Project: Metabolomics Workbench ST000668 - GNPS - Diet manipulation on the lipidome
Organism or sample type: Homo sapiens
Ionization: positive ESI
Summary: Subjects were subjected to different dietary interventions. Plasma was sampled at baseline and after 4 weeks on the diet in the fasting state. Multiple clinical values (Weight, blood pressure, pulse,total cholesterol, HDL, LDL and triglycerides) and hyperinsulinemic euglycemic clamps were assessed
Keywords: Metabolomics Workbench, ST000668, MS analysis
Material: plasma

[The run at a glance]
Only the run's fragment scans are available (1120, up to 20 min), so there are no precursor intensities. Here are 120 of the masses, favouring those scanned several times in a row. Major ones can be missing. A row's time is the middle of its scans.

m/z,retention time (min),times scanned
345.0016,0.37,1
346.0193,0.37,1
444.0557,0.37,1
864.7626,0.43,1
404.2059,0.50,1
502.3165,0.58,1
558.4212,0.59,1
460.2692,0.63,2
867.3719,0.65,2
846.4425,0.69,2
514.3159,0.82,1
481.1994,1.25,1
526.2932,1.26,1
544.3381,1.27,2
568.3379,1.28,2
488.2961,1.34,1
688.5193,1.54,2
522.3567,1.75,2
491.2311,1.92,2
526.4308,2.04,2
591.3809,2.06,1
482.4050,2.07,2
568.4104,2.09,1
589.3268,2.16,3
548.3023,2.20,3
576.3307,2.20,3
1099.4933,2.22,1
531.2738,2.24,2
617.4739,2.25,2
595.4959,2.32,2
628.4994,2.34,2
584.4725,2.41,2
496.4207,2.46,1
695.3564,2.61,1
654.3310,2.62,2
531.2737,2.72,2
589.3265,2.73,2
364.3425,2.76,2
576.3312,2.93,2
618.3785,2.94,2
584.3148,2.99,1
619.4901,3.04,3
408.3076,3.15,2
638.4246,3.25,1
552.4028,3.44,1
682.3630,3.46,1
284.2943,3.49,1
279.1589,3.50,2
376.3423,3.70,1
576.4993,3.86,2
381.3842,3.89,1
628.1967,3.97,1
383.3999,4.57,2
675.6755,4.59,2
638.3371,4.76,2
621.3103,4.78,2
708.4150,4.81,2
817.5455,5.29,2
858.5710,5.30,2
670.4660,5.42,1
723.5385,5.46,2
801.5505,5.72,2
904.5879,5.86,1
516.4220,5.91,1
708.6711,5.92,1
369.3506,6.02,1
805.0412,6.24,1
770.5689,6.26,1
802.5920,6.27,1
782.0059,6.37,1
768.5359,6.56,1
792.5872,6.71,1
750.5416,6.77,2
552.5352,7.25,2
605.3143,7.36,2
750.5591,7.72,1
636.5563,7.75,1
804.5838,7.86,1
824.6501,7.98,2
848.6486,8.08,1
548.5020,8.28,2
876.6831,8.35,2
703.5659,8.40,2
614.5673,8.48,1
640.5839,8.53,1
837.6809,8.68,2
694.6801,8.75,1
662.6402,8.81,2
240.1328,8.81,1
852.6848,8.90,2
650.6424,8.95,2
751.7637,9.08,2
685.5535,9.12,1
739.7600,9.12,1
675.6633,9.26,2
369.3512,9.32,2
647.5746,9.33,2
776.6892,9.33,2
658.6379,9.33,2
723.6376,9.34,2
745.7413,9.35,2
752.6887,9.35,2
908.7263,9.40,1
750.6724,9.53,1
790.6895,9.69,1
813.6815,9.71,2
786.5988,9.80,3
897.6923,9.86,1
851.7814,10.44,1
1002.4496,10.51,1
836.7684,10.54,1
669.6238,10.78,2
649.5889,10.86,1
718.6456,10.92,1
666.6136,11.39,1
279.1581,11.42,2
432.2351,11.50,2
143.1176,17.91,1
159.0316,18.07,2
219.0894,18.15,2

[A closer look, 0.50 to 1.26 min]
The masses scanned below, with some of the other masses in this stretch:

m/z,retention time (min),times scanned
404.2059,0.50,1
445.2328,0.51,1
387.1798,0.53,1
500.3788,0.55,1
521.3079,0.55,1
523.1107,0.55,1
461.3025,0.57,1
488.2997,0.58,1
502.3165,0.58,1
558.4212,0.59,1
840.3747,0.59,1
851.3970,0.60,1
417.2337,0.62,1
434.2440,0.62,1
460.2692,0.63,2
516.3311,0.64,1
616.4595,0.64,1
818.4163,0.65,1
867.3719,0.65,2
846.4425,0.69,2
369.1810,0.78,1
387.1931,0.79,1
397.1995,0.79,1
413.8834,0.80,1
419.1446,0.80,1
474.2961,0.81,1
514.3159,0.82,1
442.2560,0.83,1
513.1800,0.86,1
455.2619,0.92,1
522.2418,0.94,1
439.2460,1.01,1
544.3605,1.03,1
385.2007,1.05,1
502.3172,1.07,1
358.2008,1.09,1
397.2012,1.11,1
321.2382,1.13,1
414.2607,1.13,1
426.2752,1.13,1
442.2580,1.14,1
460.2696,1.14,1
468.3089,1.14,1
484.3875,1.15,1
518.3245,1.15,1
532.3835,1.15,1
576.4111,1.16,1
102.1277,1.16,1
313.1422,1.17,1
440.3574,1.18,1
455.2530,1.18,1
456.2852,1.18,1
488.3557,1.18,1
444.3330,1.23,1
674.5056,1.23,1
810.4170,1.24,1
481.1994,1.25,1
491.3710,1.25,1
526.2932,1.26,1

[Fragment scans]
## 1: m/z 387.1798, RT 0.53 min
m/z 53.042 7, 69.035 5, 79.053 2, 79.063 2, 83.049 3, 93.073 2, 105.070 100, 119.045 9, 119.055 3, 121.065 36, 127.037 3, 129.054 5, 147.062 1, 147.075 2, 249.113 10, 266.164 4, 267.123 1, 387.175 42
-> Ion C22H27O6+, likely [M+H]+ of C22H26O6; structure open.
Chance of each structure for C22H26O6 [M+H]+:
  Cc1ccc(C2OC3COC(c4ccc(C)cc4)OC3C(C(O)CO)O2)cc1, p=0.51
  Cc1ccc(C2OCC(C3OC(c4ccc(C)cc4)OC3C(O)CO)O2)cc1, p=0.05
  Cc1ccc(C2OCC(C(O)C(O)C3COC(c4ccc(C)cc4)O3)O2)cc1, p=0.04
  none of these, p=0.40

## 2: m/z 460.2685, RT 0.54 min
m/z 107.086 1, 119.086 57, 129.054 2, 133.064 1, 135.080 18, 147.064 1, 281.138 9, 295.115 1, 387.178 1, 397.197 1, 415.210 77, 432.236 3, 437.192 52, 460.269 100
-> Neutral losses: C2H7N to 415.210. Fragment formulas: 432.236 C24H34NO6+, 415.210 C24H31O6+, 281.138 C15H21O5+, 135.080 C9H11O+, 119.086 C9H11+. Ion formula probably C26H38NO6+.

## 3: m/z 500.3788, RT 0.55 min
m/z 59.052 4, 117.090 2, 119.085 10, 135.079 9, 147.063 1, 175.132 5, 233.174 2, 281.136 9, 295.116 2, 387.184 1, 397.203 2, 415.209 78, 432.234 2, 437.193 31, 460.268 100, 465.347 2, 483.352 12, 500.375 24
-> Neutral losses: NH3 to 483.352. Ion formula C24H54NO9+; adduct and structure open. A better scan would help confirm this. Some main peaks are unassigned, so the spectrum may be mixed.

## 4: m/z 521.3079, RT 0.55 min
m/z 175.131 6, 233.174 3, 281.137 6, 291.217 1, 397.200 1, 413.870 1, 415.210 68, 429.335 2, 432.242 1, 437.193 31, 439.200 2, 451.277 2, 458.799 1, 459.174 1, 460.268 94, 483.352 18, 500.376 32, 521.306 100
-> Ion formula probably C24H50KO9+. A better scan would help confirm this. Some main peaks are unassigned, so the spectrum may be mixed.

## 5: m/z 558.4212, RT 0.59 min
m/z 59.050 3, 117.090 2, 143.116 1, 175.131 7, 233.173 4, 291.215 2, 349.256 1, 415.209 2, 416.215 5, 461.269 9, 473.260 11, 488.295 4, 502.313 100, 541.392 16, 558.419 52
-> Ion formula probably C27H60NO10+. Some main peaks are unassigned, so the spectrum may be mixed.

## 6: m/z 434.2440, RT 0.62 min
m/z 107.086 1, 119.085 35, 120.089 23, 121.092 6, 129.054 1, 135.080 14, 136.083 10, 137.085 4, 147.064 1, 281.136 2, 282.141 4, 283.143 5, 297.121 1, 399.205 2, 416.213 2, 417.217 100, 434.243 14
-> Neutral losses: NH3 to 417.217. Ranked ion formulas (unconfirmed): C26H32N3O3+ 0.56. If right, neutral C26H31N3O3, [M+H]+. Assuming C26H32N3O3+: peaks explained: 417.217 C26H29N2O3+, 283.143 C17H19N2O2+, 135.080 C9H11O+, 119.085 C9H11+.

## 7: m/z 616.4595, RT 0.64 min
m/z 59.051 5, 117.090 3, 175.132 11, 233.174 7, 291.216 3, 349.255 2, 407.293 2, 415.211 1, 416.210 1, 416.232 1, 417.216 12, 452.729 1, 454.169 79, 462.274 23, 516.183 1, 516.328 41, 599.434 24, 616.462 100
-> Neutral losses: NH3 to 599.434. Ion formula probably C30H66NO11+. A better scan would help confirm this. Some main peaks are unassigned, so the spectrum may be mixed.

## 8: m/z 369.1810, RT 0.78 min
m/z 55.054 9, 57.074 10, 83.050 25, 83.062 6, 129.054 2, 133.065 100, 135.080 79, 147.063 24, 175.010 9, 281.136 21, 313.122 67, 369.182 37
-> Assigned product ions: 135.080 C9H11O+, 133.065 C9H9O+, 55.054 C4H7+. Ion formula probably C21H25N2O4+.
Chance of each structure for C21H24N2O4 [M+H]+:
  COc1ccc(C2(C(=O)Nc3ccc(NC(C)=O)cc3)CCOCC2)cc1, p=0.11
  Cc1cc(C)cc(C(=O)N(NC(=O)c2ccc(C(=O)O)cc2)C(C)(C)C)c1, p=0.04
  none of these, p=0.85

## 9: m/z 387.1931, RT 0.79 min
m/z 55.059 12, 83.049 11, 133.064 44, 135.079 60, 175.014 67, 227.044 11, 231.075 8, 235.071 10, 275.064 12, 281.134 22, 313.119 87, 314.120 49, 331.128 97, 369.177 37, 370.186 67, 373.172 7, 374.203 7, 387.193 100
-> Fragments with one fitting formula: 83.049 C5H7O+. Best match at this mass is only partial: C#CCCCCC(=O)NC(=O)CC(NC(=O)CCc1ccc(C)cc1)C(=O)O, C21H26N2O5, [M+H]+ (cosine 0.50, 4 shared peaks).

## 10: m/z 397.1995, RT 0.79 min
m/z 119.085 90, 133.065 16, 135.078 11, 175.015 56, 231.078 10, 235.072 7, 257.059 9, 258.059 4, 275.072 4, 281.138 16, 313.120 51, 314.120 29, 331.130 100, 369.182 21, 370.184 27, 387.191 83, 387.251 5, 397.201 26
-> Ion formula C24H29O5+; adduct and structure open. A better scan would help confirm this.
Chance of each structure for C24H30O6 [M+H-H2O]+:
  Dimethyldibenzylidene sorbitol, Cc1ccc(C2OC3COC(c4ccc(C)c(C)c4)OC3C(C(O)CO)O2)cc1C, p=0.17
  Cc1ccc(C)c(C2OC3COC(c4cc(C)ccc4C)OC3C(C(O)CO)O2)c1, p=0.06
  none of these, p=0.77

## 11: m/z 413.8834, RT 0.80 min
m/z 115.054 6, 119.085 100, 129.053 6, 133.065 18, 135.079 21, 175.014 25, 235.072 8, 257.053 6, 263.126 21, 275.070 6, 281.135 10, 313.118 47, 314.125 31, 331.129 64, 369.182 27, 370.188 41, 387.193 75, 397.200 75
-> Fragments with one fitting formula: 119.085 C9H11+, 115.054 C9H7+.

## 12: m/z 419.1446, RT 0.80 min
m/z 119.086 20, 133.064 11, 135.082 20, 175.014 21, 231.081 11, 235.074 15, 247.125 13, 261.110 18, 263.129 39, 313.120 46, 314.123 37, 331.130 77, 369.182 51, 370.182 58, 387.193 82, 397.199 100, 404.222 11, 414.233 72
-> Fragments with one fitting formula: 119.086 C9H11+.

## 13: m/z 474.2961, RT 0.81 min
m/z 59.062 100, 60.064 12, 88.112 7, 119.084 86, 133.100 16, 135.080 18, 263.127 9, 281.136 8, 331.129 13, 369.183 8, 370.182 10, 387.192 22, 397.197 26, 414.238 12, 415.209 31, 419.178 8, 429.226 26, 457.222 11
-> Fragments with one fitting formula: 119.084 C9H11+, 88.112 C5H14N+.

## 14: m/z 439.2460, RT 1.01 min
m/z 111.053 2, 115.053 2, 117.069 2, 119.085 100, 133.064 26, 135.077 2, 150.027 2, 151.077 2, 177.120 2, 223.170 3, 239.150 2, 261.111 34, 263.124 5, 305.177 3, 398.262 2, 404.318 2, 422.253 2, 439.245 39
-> Fragment formulas: 261.111 C15H17O4+, 133.064 C9H9O+, 119.085 C9H11+. Ion formula probably C27H35O5+.

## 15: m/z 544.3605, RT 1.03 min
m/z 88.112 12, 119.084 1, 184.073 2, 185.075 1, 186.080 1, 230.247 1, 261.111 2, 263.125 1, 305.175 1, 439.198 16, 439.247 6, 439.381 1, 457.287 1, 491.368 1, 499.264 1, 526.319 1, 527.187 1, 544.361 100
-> Fragments with one fitting formula: 119.084 C9H11+, 88.112 C5H14N+.

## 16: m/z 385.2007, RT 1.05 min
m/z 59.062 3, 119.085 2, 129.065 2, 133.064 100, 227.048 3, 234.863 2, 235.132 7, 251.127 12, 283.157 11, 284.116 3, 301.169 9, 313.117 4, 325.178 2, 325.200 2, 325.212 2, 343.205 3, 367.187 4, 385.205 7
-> Ion C23H29O5+, likely [M+H]+ of C23H28O5; structure open. A better scan would help confirm this.

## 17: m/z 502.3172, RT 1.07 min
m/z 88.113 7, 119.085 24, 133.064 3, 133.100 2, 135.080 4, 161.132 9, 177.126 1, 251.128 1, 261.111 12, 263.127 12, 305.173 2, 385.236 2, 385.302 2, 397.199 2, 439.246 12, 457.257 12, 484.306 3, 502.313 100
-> Neutral losses: H2O to 484.306. Ranked ion formulas (unconfirmed): C29H44NO6+ 0.74. Assuming C29H44NO6+: assigned product ions: 457.257 C27H37O6+, 261.111 C15H17O4+, 119.085 C9H11+.

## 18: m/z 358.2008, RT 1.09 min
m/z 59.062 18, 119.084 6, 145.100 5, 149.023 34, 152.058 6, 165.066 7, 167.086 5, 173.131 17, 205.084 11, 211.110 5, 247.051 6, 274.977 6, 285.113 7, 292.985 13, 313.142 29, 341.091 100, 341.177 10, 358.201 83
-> Neutral losses: C2H7N to 313.142. Ion formula probably C21H28NO4+. A better scan would help confirm this.

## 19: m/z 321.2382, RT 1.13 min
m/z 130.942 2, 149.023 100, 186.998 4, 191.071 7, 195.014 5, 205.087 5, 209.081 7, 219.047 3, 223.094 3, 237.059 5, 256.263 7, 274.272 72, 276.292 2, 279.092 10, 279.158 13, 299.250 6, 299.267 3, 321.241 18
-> Ion formula probably C18H34NaO3+. Another ion of the same compound would help confirm this.

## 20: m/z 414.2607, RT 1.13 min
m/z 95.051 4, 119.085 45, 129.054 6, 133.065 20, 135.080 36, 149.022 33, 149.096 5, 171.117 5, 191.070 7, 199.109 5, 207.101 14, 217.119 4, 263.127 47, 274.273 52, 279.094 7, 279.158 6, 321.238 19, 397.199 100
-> Fragments with one fitting formula: 171.117 C13H15+, 119.085 C9H11+.

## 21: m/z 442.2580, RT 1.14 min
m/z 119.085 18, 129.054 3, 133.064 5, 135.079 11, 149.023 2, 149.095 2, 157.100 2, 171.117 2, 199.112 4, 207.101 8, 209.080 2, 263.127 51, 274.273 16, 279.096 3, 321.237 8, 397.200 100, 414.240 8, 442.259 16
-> Neutral losses: C2H7N to 397.200. Assigned ions: 397.200 C24H29O5+, 263.127 C15H19O4+. Ion formula probably C26H36NO5+.

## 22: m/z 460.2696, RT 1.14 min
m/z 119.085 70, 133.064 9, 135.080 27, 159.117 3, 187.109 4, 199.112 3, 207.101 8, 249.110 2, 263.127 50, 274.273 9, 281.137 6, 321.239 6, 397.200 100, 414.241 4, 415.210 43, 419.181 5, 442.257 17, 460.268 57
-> Neutral losses: C2H7N to 415.210. Ion formula probably C26H38NO6+. May be an in-source fragment.

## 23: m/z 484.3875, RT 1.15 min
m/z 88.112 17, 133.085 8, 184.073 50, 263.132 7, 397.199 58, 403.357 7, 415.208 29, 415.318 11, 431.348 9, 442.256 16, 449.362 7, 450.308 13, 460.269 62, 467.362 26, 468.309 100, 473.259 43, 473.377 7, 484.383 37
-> Neutral losses: NH3 to 467.362. Fragments with one fitting formula: 88.112 C5H14N+.

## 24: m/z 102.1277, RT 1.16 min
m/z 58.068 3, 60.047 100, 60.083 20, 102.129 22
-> Ion formula probably C6H16N+. Some main peaks are unassigned, so the spectrum may be mixed.

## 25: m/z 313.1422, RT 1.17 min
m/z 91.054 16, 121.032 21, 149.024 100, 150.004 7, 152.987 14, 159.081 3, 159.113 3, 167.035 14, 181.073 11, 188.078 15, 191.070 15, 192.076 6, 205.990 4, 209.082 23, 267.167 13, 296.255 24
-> Peaks explained: 209.082 C11H13O4+, 191.070 C11H11O3+, 91.054 C7H7+. Ion C19H21O4+, likely [M+H]+ of C19H20O4; structure open.

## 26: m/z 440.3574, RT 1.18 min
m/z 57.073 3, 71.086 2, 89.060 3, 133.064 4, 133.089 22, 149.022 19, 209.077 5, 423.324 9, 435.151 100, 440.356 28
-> Ion formula C22H50NO7+; adduct and structure open. A better scan would help confirm this. Some main peaks are unassigned, so the spectrum may be mixed.

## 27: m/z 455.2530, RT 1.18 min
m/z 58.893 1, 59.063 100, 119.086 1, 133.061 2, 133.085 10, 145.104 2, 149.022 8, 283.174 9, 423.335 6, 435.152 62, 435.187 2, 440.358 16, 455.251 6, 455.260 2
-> Ion formula probably C26H35N2O5+. Another ion of the same compound would help confirm this. Some main peaks are unassigned, so the spectrum may be mixed.

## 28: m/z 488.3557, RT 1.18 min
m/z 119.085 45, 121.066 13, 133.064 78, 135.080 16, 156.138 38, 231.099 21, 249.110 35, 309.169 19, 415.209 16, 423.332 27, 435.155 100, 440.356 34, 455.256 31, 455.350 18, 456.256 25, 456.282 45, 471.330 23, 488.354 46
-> Neutral losses: NH3 to 471.330. Fragments with one fitting formula: 119.085 C9H11+.

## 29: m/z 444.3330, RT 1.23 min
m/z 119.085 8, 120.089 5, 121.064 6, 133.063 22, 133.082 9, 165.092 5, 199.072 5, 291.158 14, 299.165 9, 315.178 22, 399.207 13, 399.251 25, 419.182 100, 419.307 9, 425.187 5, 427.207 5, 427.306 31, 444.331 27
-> Neutral losses: NH3 to 427.306. Fragments with one fitting formula: 119.085 C9H11+.

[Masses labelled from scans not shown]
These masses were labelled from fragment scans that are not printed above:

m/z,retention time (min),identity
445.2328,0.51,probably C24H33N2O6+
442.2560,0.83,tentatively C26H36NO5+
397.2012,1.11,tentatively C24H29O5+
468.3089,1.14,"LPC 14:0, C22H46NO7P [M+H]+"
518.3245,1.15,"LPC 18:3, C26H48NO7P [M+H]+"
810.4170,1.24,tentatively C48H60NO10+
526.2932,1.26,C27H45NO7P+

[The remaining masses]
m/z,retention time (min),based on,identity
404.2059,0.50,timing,probably [M+NH4]+ of the molecule that gives 387.1798 (C22H26O6)
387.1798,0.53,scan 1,probably C22H26O6 [M+H]+
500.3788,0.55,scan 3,probably C24H54NO9+ (the spectrum may be mixed)
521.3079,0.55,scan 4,tentatively C24H50KO9+ (the spectrum may be mixed)
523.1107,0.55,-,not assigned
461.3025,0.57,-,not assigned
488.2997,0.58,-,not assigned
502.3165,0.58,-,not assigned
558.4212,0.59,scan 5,tentatively C27H60NO10+ (the spectrum may be mixed)
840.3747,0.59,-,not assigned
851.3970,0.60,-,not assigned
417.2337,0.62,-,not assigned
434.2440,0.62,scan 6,not assigned
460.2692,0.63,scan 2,tentatively C26H38NO6+
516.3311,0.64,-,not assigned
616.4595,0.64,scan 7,tentatively C30H66NO11+ (the spectrum may be mixed)
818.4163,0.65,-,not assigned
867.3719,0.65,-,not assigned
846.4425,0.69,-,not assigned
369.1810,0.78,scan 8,tentatively C21H25N2O4+
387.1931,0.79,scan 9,not assigned
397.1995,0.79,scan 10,probably C24H29O5+
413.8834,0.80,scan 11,not assigned
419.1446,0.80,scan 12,not assigned
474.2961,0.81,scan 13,not assigned
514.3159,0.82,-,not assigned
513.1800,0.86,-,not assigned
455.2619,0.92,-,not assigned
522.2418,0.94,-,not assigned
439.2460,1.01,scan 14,tentatively C27H35O5+
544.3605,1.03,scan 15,not assigned
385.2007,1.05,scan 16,probably C23H28O5 [M+H]+
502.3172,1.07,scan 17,not assigned
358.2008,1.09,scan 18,tentatively C21H28NO4+
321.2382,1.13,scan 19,tentatively C18H34NaO3+
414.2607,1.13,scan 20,not assigned
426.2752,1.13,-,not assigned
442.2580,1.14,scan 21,tentatively C26H36NO5+
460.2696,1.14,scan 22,tentatively C26H38NO6+
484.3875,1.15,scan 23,not assigned
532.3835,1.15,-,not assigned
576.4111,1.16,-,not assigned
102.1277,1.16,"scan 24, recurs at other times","tentatively C6H16N+ (the spectrum may be mixed) (perhaps background, or a peak's tail)"
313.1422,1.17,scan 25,probably C19H20O4 [M+H]+
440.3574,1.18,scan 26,probably C22H50NO7+ (the spectrum may be mixed)
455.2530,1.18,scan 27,tentatively C26H35N2O5+ (the spectrum may be mixed)
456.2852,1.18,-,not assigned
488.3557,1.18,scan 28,not assigned
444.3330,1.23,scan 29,not assigned
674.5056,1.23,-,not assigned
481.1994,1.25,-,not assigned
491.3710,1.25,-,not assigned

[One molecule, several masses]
- At 0.53 min, 2 masses probably come from one molecule, C22H26O6: 387.1798 [M+H]+ and 404.2059 [M+NH4]+.